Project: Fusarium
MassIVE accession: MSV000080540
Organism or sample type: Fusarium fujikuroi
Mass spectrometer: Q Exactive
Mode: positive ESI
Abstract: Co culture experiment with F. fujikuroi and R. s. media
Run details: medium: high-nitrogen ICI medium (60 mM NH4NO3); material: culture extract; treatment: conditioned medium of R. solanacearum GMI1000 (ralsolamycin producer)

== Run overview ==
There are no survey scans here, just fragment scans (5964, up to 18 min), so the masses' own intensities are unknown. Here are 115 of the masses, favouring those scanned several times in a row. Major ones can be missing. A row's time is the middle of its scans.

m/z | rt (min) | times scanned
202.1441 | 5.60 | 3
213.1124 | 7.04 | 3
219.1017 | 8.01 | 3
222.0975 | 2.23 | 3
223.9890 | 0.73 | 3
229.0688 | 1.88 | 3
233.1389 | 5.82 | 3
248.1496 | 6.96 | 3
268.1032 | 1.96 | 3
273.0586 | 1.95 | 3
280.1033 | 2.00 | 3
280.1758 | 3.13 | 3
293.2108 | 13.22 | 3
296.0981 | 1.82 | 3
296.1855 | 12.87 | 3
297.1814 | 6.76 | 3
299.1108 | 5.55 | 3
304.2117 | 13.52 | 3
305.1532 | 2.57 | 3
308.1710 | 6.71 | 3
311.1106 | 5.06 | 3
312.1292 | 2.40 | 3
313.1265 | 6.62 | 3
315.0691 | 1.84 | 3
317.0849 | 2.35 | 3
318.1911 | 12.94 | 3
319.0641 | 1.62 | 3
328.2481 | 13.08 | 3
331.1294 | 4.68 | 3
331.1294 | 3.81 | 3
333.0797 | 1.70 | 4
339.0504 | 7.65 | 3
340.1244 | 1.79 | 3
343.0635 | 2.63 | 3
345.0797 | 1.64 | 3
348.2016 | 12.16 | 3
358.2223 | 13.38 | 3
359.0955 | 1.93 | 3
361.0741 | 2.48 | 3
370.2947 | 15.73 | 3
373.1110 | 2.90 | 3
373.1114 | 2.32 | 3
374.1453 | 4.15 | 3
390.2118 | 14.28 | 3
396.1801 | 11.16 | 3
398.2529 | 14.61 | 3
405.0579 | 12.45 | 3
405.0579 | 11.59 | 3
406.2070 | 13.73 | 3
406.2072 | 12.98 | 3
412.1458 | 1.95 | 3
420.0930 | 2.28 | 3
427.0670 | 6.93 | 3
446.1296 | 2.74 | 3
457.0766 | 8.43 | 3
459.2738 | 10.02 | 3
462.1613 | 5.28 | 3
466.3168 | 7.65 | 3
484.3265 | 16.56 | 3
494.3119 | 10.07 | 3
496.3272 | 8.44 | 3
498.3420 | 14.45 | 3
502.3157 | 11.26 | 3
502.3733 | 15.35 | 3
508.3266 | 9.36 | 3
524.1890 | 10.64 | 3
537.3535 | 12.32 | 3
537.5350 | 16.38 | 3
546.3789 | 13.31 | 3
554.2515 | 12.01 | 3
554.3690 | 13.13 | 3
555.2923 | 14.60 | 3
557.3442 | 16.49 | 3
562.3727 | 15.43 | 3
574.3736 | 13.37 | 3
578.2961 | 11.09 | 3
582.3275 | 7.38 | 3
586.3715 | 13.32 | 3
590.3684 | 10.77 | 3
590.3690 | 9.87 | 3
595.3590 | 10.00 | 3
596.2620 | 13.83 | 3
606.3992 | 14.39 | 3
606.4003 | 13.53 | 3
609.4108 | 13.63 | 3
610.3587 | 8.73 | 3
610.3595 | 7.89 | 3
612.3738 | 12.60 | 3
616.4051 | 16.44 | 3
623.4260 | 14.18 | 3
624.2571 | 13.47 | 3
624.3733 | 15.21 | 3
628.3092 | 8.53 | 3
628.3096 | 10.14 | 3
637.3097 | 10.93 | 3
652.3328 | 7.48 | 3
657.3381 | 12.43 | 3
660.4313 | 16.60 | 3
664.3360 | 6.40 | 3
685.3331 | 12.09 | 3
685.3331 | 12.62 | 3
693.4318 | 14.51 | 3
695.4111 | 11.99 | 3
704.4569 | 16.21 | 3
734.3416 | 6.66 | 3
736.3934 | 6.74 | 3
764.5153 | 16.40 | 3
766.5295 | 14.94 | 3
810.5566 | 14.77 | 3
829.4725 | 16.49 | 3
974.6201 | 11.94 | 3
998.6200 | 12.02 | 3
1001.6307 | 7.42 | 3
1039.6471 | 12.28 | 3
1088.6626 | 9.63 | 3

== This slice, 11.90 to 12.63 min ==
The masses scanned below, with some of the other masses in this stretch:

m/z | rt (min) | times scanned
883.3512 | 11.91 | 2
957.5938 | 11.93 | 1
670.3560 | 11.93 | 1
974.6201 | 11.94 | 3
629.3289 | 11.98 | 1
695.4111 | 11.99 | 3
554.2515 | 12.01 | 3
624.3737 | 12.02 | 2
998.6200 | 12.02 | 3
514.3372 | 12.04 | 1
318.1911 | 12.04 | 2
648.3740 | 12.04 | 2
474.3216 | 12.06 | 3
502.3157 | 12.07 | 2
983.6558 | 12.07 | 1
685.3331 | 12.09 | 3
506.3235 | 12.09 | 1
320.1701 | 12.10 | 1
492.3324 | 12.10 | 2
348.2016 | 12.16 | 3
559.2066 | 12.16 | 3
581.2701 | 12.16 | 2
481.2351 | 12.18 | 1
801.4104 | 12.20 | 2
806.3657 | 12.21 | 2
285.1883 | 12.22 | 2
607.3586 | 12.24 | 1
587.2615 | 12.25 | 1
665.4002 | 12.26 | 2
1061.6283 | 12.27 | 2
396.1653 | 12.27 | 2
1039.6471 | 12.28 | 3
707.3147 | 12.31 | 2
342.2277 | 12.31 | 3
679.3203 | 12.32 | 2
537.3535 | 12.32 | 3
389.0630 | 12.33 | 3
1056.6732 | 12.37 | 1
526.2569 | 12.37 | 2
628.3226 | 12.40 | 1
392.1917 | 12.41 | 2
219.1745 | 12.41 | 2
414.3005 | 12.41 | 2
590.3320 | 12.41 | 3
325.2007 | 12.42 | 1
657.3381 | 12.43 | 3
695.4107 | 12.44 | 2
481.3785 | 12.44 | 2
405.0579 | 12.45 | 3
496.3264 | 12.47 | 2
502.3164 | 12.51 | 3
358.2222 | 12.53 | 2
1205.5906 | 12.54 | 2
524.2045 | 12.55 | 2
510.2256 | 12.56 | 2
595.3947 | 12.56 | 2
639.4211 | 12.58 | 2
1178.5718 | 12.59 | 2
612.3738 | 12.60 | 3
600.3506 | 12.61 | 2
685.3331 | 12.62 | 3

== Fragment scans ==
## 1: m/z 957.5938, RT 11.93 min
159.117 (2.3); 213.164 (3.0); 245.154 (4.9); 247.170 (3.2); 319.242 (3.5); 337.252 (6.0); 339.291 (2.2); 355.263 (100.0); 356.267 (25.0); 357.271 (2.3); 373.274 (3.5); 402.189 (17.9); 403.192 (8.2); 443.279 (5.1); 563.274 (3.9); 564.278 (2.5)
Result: Tentative composition C54H85O14+. Another ion of the same compound would help confirm this. (p = 0.62).
Annotated peaks: 443.279 C27H39O5+; 402.189 C19H30O9+•; 355.263 C24H35O2+; 337.252 C24H33O+; 245.154 C16H21O2+

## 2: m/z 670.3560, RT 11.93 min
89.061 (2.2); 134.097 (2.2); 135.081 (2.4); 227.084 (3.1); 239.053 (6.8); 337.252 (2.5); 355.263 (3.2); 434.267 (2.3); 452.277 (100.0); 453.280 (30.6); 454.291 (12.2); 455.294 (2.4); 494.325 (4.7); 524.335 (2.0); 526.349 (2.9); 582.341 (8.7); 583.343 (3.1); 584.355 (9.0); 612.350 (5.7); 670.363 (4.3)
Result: Formula candidates: C35H53NNaO10+ 0.23.

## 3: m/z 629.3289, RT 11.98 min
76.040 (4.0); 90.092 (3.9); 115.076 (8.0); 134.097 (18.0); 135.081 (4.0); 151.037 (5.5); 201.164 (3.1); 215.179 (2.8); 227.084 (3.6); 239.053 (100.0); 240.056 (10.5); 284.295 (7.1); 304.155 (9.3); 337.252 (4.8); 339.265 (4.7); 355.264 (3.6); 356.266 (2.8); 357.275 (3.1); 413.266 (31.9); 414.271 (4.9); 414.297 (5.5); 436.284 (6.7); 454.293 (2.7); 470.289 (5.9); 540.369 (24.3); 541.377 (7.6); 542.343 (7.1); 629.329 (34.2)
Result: By mass alone: 134.097 C9H12N+, 115.076 C6H11O2+.

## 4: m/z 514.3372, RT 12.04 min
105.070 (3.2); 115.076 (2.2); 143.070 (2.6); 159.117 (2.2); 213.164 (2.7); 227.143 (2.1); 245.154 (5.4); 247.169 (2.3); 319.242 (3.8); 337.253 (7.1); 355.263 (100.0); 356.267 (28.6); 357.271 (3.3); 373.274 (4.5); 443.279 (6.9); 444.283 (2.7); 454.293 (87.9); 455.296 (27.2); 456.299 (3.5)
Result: Tentative composition C27H48NO8+. (p = 0.84).
Annotated peaks: 454.293 C25H42O7+•; 443.279 C27H39O5+; 373.274 C24H37O3+; 355.263 C24H35O2+; 337.253 C24H33O+; 245.154 C16H21O2+

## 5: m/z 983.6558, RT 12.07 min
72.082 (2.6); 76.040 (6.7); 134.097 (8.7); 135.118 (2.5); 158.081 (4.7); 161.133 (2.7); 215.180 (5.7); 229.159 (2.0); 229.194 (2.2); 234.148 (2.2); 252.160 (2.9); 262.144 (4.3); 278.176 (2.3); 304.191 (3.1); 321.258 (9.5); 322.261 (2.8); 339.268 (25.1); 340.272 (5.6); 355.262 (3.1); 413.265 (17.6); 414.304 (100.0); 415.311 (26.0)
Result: Ion formula C56H91N2O12+; adduct and structure open. (p = 0.93). Likely class: Steroids and steroid derivatives.
Annotated peaks: 415.311 C29H39N2+; 414.304 C29H38N2+•; 413.265 C21H37N2O6+; 339.268 C24H35O+; 321.258 C24H33+; 262.144 C15H20NO3+; 215.180 C16H23+; 158.081 C7H12NO3+; 134.097 C9H12N+; 76.040 C2H6NO2+

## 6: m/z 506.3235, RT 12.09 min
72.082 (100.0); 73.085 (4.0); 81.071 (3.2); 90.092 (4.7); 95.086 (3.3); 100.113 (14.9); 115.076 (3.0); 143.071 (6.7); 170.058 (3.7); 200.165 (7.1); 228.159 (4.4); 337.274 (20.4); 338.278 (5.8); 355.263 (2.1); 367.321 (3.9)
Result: Likely formula C25H48NO7P ([M+H]+, ion C25H49NO7P+). (p = 0.91). Likely class: Glycerophospholipids.
Candidates for C25H48NO7P [M+H]+, with the chance of each: CCCCCC=CCC=CCCCCCCCC(=O)OC(CO)COP(=O)(O)OCCN(C)C 14%; CCCCCC=CCC=CCCCCCCCC(=O)OCC(O)COP(=O)(O)OCCN(C)C (in silico) 10%; none of these 76%
Annotated peaks: 337.274 C21H37O3+; 228.159 C12H22NO3+; 200.165 C11H22NO2+; 100.113 C6H14N+; 90.092 C4H12NO+; 72.082 C4H10N+

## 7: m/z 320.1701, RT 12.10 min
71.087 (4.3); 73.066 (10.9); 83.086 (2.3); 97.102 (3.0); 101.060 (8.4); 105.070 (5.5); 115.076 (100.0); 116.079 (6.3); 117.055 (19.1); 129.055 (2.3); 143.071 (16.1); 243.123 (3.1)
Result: Tentative composition C14H26NO7+. This spectrum alone may not be enough to confirm it. (p = 0.68).
Annotated peaks: 117.055 C5H9O3+; 115.076 C6H11O2+; 105.070 C8H9+; 101.060 C5H9O2+; 73.066 C4H9O+; 71.087 C5H11+

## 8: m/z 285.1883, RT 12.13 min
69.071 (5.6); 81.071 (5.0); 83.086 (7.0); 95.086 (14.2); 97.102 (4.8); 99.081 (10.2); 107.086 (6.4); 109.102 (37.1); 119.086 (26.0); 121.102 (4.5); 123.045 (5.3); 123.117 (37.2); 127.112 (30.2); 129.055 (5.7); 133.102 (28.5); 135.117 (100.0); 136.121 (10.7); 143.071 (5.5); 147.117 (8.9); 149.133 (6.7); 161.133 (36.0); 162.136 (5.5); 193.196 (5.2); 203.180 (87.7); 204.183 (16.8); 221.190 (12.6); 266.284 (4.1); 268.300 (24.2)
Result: The ion is best explained as C16H29O2S+.
Annotated peaks: 221.190 C15H25O+ (loss of CH4OS); 203.180 C15H23+; 193.196 C14H25+ (loss of C2H4O2S); 161.133 C12H17+; 149.133 C11H17+; 147.117 C11H15+; 135.117 C10H15+; 133.102 C10H13+; 127.112 C8H15O+; 123.117 C9H15+; 123.045 C7H7O2+; 121.102 C9H13+; 119.086 C9H11+; 109.102 C8H13+; 107.086 C8H11+; 99.081 C6H11O+; 97.102 C7H13+; 95.086 C7H11+; 83.086 C6H11+; 81.071 C6H9+; 69.071 C5H9+

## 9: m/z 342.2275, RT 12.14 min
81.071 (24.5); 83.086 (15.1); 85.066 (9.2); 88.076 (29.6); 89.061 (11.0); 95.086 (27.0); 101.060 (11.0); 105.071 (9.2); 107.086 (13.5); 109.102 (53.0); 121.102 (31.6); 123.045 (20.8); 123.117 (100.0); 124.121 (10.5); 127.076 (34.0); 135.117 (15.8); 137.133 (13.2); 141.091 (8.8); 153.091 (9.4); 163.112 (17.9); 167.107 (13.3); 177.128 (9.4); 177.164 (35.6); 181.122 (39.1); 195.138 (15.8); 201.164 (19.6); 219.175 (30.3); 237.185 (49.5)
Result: Ion formula C18H32NO5+; adduct and structure open. (p = 0.98).
Annotated peaks: 237.185 C15H25O2+; 219.175 C15H23O+; 201.164 C15H21+; 195.138 C12H19O2+; 181.122 C11H17O2+; 177.164 C13H21+; 177.128 C12H17O+; 167.107 C10H15O2+; 163.112 C11H15O+; 153.091 C9H13O2+; 141.091 C8H13O2+; 137.133 C10H17+; 135.117 C10H15+; 127.076 C7H11O2+; 123.117 C9H15+; 123.045 C7H7O2+; 121.102 C9H13+; 109.102 C8H13+; 107.086 C8H11+; 105.071 C8H9+; 101.060 C5H9O2+; 95.086 C7H11+; 85.066 C5H9O+; 83.086 C6H11+; 81.071 C6H9+

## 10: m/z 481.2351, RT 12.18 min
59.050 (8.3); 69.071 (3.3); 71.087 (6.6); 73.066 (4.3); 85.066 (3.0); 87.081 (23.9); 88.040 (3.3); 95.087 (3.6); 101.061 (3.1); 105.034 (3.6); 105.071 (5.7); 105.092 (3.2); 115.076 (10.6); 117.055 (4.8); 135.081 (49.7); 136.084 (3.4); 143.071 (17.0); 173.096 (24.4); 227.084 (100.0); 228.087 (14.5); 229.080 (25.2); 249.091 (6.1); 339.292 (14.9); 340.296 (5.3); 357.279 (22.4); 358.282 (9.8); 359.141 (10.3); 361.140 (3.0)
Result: Likely formula C26H37ClO6 ([M+H]+, ion C26H38ClO6+). (p = 0.94). Likely class: Benzene and substituted derivatives.
Annotated peaks: 357.279 C24H37O2+; 249.091 C17H13O2+; 227.084 C12H16ClO2+; 173.096 C12H13O+; 135.081 C9H11O+; 117.055 C5H9O3+; 115.076 C6H11O2+; 105.071 C8H9+; 87.081 C5H11O+; 73.066 C4H9O+; 71.087 C5H11+; 59.050 C3H7O+

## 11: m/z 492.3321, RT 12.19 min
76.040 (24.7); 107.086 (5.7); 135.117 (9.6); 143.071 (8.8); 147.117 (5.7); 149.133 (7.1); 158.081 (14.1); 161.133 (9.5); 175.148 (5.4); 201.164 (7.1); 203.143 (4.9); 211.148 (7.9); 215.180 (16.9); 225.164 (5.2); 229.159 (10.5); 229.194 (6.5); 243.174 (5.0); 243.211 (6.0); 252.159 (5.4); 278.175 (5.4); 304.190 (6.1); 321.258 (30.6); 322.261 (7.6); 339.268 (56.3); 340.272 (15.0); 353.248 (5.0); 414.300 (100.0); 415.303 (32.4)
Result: Likely formula C28H45NO6 ([M+H]+, ion C28H46NO6+). (p = 0.97). Likely class: Steroids and steroid derivatives.
Annotated peaks: 414.300 C26H40NO3+ (loss of C2H6O3); 339.268 C24H35O+; 252.159 C14H22NO3+; 243.211 C18H27+; 243.174 C17H23O+; 229.159 C16H21O+; 225.164 C17H21+; 215.180 C16H23+; 211.148 C16H19+; 203.143 C14H19O+; 201.164 C15H21+; 175.148 C13H19+; 161.133 C12H17+; 158.081 C7H12NO3+; 149.133 C11H17+; 147.117 C11H15+; 135.117 C10H15+; 107.086 C8H11+; 76.040 C2H6NO2+

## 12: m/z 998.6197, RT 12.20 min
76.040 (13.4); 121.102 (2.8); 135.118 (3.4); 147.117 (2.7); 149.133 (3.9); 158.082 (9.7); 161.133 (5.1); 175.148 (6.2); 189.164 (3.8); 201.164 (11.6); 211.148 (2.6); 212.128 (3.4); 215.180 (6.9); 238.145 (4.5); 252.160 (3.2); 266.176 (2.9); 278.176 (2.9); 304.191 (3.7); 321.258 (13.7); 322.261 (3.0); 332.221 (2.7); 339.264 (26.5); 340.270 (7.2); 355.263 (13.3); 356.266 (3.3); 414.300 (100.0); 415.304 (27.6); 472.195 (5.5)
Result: By mass alone: 161.133 C12H17+, 158.082 C7H12NO3+.

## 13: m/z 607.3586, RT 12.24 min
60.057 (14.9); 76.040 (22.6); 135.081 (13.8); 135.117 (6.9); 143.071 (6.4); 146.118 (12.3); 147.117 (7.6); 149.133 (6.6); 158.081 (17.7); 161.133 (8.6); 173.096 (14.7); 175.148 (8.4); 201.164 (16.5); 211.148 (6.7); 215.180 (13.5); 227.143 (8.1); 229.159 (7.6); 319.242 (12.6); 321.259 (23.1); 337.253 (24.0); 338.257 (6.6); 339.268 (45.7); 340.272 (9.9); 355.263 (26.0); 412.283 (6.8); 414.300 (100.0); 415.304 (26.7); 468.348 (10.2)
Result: Tentative composition C32H51N2O9+. Another ion of the same compound would help confirm this. (p = 0.72).
Annotated peaks: 468.348 C30H46NO3+; 414.300 C26H40NO3+; 355.263 C24H35O2+; 339.268 C24H35O+; 337.253 C24H33O+; 321.259 C24H33+; 319.242 C24H31+; 229.159 C16H21O+; 227.143 C16H19O+; 215.180 C16H23+; 211.148 C16H19+; 201.164 C15H21+; 175.148 C13H19+; 173.096 C12H13O+; 161.133 C12H17+; 158.081 C7H12NO3+; 149.133 C11H17+; 147.117 C11H15+; 146.118 C7H16NO2+; 135.117 C10H15+; 135.081 C9H11O+; 76.040 C2H6NO2+

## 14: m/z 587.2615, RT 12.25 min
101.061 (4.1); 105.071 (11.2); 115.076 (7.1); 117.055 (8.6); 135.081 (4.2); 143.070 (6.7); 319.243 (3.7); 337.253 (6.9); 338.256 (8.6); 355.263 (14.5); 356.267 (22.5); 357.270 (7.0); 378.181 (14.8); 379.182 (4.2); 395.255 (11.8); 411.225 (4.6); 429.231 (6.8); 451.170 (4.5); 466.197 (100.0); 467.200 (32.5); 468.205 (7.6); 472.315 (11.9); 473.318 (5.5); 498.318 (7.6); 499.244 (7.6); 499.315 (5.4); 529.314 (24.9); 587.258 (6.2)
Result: By mass alone: 117.055 C5H9O3+, 115.076 C6H11O2+, 105.071 C8H9+.

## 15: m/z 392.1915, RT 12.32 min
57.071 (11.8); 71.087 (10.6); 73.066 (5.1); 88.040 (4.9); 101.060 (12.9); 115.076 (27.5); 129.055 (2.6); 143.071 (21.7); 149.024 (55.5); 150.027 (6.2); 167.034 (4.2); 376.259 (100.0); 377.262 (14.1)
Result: Likely formula C17H26O9 ([M+NH4]+, ion C17H30NO9+). (p = 0.71).
Annotated peaks: 167.034 C8H7O4+; 149.024 C8H5O3+; 115.076 C6H11O2+; 101.060 C5H9O2+; 73.066 C4H9O+; 71.087 C5H11+; 57.071 C4H9+

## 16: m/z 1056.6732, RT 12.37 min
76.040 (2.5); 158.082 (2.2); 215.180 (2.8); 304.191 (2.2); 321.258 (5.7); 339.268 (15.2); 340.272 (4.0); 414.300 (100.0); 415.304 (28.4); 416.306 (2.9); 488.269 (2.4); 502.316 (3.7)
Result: Likely formula C29H45NO7 ([2M+NH4]+, ion C58H94N3O14+). Another ion of the same compound would help confirm this. (p = 0.76).
Annotated peaks: 414.300 C26H40NO3+; 339.268 C24H35O+; 321.258 C24H33+

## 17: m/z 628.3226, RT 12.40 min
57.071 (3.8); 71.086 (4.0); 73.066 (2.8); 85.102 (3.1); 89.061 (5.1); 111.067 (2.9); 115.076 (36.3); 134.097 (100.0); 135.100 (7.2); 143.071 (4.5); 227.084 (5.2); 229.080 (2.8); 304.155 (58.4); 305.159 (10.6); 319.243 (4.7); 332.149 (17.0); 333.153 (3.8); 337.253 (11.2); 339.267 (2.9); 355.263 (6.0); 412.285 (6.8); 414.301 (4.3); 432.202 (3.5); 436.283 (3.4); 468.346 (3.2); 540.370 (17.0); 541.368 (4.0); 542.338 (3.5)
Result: By mass alone: 134.097 C9H12N+, 115.076 C6H11O2+, 89.061 C4H9O2+. Formula candidates: C33H46N3O9+ 0.14.

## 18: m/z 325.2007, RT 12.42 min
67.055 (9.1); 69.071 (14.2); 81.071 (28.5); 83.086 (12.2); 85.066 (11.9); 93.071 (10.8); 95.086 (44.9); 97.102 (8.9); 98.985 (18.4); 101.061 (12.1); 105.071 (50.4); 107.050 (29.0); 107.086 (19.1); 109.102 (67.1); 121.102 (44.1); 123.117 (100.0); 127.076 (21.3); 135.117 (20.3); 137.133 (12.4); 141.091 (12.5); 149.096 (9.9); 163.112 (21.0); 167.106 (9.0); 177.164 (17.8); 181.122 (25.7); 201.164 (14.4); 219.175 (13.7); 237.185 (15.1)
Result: Likely formula C18H28O5 ([M+H]+, ion C18H29O5+). (p = 0.70).
Candidates for C18H28O5 [M+H]+, with the chance of each: Hymeglusin, CC(=CC(=O)O)C=C(C)CC(C)CCCCC1OC(=O)C1CO 10%; none of these 90%
Annotated peaks: 237.185 C15H25O2+ (loss of C3H4O3); 219.175 C15H23O+; 201.164 C15H21+; 181.122 C11H17O2+; 177.164 C13H21+; 167.106 C10H15O2+; 163.112 C11H15O+; 149.096 C10H13O+; 141.091 C8H13O2+; 137.133 C10H17+; 135.117 C10H15+; 127.076 C7H11O2+; 123.117 C9H15+; 121.102 C9H13+; 109.102 C8H13+; 107.086 C8H11+; 107.050 C7H7O+; 105.071 C8H9+; 101.061 C5H9O2+; 97.102 C7H13+; 95.086 C7H11+; 93.071 C7H9+; 85.066 C5H9O+; 83.086 C6H11+; 81.071 C6H9+; 69.071 C5H9+; 67.055 C5H7+

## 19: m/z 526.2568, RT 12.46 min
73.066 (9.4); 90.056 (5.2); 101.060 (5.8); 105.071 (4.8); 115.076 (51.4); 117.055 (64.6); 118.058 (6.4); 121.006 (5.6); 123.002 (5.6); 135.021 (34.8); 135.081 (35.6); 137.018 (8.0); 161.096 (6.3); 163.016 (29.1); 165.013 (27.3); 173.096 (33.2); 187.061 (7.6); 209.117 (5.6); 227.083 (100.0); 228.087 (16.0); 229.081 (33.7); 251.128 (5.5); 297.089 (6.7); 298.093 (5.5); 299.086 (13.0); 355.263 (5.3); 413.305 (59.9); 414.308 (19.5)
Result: Likely formula C27H37ClO7 ([M+NH4]+, ion C27H41ClNO7+). (p = 0.93). Likely class: Benzene and substituted derivatives.
Annotated peaks: 355.263 C24H35O2+; 298.093 C13H16NO7+; 297.089 C15H18ClO4+; 251.128 C14H19O4+; 227.083 C12H16ClO2+; 187.061 C8H11O5+; 173.096 C12H13O+; 163.016 C6H8ClO3+; 161.096 C11H13O+; 135.081 C9H11O+; 135.021 C5H8ClO2+; 121.006 C4H6ClO2+; 117.055 C5H9O3+; 115.076 C6H11O2+; 105.071 C8H9+; 101.060 C5H9O2+; 73.066 C4H9O+

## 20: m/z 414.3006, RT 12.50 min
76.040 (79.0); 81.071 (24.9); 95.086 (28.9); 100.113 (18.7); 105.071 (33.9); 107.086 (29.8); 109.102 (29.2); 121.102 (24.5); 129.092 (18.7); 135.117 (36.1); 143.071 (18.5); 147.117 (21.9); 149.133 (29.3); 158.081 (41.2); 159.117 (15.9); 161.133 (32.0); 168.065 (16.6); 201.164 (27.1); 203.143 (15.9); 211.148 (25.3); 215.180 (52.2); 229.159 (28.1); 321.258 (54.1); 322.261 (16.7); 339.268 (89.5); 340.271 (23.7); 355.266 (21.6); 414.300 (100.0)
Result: Ion formula C26H40NO3+; adduct and structure open. (p = 1.00). Likely class: Steroids and steroid derivatives. May be an in-source fragment.
Annotated peaks: 414.300 precursor; 355.266 C24H35O2+ (loss of C2H5NO); 339.268 C24H35O+ (loss of C2H5NO2); 321.258 C24H33+ (loss of C2H7NO3); 229.159 C16H21O+; 215.180 C16H23+; 211.148 C16H19+; 203.143 C14H19O+; 201.164 C15H21+; 168.065 C8H10NO3+; 161.133 C12H17+; 159.117 C12H15+; 158.081 C7H12NO3+; 149.133 C11H17+; 147.117 C11H15+; 135.117 C10H15+; 129.092 C7H13O2+; 121.102 C9H13+; 109.102 C8H13+; 107.086 C8H11+; 105.071 C8H9+; 100.113 C6H14N+; 95.086 C7H11+; 81.071 C6H9+; 76.040 C2H6NO2+

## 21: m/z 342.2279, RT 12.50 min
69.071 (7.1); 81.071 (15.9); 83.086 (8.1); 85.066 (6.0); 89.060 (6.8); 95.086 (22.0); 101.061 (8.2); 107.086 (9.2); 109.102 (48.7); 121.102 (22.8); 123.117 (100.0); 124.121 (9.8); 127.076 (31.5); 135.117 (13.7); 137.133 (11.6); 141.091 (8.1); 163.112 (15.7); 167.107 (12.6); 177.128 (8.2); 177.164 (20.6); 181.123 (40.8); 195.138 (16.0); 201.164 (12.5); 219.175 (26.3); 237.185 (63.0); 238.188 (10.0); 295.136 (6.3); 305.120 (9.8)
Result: Likely formula C18H28O5 ([M+NH4]+, ion C18H32NO5+). (p = 0.94).
Annotated peaks: 237.185 C15H25O2+; 219.175 C15H23O+; 201.164 C15H21+; 195.138 C12H19O2+; 181.123 C11H17O2+; 177.164 C13H21+; 177.128 C12H17O+; 167.107 C10H15O2+; 163.112 C11H15O+; 141.091 C8H13O2+; 137.133 C10H17+; 135.117 C10H15+; 127.076 C7H11O2+; 123.117 C9H15+; 121.102 C9H13+; 109.102 C8H13+; 107.086 C8H11+; 101.061 C5H9O2+; 95.086 C7H11+; 85.066 C5H9O+; 83.086 C6H11+; 81.071 C6H9+; 69.071 C5H9+

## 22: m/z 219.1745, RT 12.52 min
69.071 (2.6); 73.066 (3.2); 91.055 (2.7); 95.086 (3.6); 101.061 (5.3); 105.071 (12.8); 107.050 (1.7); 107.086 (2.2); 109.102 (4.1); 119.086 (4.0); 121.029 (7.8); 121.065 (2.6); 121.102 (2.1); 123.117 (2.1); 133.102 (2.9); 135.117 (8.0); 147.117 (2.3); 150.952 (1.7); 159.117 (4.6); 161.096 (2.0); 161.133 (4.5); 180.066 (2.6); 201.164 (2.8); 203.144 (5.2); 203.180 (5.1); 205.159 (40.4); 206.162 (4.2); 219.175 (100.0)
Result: Ion formula C15H23O+; adduct and structure open. (p = 1.00).
Annotated peaks: 219.175 precursor; 205.159 C14H21O+ (loss of CH2); 203.144 C14H19O+ (loss of CH4); 201.164 C15H21+ (loss of H2O); 161.133 C12H17+ (loss of C3H6O); 161.096 C11H13O+ (loss of C4H10); 159.117 C12H15+ (loss of C3H8O); 147.117 C11H15+ (loss of C4H8O); 135.117 C10H15+ (loss of C5H8O); 133.102 C10H13+ (loss of C5H10O); 123.117 C9H15+ (loss of C6H8O); 121.102 C9H13+ (loss of C6H10O); 121.065 C8H9O+ (loss of C7H14); 119.086 C9H11+; 109.102 C8H13+; 107.086 C8H11+; 107.050 C7H7O+; 105.071 C8H9+; 95.086 C7H11+; 91.055 C7H7+; 73.066 C4H9O+; 69.071 C5H9+

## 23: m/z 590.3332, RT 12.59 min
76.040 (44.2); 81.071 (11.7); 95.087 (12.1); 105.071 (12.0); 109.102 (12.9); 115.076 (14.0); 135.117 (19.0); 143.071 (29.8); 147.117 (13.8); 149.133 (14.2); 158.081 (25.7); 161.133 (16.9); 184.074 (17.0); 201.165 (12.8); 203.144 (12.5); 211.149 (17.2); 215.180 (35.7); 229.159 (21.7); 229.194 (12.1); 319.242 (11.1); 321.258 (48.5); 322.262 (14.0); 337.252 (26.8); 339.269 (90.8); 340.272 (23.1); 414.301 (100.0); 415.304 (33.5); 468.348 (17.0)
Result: Tentative composition C32H48NO9+. (p = 0.77). Likely class: Steroids and steroid derivatives.
Annotated peaks: 468.348 C30H46NO3+; 414.301 C26H40NO3+; 339.269 C24H35O+; 321.258 C24H33+; 319.242 C24H31+; 229.159 C16H21O+; 215.180 C16H23+; 211.149 C16H19+; 203.144 C14H19O+; 201.165 C15H21+; 161.133 C12H17+; 158.081 C7H12NO3+; 149.133 C11H17+; 147.117 C11H15+; 135.117 C10H15+; 115.076 C6H11O2+; 109.102 C8H13+; 105.071 C8H9+; 95.087 C7H11+; 81.071 C6H9+; 76.040 C2H6NO2+

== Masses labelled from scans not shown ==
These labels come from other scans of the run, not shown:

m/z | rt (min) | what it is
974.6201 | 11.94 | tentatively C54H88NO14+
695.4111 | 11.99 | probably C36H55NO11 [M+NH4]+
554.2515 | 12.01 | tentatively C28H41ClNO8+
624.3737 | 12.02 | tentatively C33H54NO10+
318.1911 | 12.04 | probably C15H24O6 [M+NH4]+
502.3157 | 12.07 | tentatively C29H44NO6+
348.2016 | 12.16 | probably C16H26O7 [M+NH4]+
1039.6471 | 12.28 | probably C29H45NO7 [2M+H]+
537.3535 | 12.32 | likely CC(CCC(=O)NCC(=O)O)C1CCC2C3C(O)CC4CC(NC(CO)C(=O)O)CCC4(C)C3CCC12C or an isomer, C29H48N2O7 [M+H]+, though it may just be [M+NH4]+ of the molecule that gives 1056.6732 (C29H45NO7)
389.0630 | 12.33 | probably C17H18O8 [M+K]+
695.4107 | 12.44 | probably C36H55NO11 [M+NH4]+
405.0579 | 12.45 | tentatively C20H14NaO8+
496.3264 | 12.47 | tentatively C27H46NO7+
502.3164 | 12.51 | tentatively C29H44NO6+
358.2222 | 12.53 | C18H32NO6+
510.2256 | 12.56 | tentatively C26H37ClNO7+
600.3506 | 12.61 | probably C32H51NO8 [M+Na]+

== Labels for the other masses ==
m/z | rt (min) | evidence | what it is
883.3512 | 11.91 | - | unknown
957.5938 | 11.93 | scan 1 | tentatively C54H85O14+
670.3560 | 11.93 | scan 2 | unknown
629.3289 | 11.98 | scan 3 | unknown
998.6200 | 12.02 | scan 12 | unknown
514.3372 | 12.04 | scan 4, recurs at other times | tentatively C27H48NO8+ (perhaps background, or a peak's tail)
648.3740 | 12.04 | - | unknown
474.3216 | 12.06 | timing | probably [M+H-H2O]+ of the molecule that gives 492.3324 (C28H45NO6)
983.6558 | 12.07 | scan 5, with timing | probably [2M+H]+ of the molecule that gives 492.3324 (C28H45NO6)
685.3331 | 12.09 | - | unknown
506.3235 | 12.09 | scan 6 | probably C25H48NO7P [M+H]+
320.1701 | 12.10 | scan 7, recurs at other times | tentatively C14H26NO7+ (perhaps background, or a peak's tail)
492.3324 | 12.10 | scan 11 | probably C28H45NO6 [M+H]+
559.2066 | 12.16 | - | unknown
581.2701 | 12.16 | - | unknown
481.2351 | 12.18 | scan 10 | probably C26H37ClO6 [M+H]+
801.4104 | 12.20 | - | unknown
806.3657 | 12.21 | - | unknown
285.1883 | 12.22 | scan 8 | C16H29O2S+
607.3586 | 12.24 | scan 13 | tentatively C32H51N2O9+
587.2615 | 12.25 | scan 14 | unknown
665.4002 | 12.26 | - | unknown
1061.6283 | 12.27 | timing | probably [2M+Na]+ of the molecule that gives 1039.6471 (C29H45NO7)
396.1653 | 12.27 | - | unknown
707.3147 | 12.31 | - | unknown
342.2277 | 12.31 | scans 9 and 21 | probably C18H28O5 [M+NH4]+
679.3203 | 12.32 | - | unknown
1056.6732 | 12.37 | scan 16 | probably C29H45NO7 [2M+NH4]+
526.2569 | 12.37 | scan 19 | probably C27H37ClO7 [M+NH4]+
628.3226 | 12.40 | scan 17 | unknown
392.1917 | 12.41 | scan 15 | probably C17H26O9 [M+NH4]+
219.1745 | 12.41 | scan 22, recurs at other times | C15H23O+ (perhaps background, or a peak's tail)
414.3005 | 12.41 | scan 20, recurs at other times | C26H40NO3+ (perhaps background, or a peak's tail)
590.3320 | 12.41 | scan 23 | tentatively C32H48NO9+
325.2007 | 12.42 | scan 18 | probably C18H28O5 [M+H]+
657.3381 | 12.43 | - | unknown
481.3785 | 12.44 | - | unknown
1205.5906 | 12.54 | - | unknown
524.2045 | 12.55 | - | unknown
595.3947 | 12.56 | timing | probably [M+NH4]+ of the molecule that gives 600.3506 (C32H51NO8)
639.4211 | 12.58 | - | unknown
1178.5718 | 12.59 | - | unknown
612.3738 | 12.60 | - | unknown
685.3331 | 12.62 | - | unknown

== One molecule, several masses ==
- At 12.10 min, 3 masses probably come from one molecule, C28H45NO6: 492.3324 [M+H]+, 474.3216 [M+H-H2O]+ and 983.6558 [2M+H]+.
- At 12.28 min, 2 masses probably come from one molecule, C29H45NO7: 1039.6471 [2M+H]+ and 1061.6283 [2M+Na]+.
- At 12.61 min, 2 masses probably come from one molecule, C32H51NO8: 600.3506 [M+Na]+ and 595.3947 [M+NH4]+.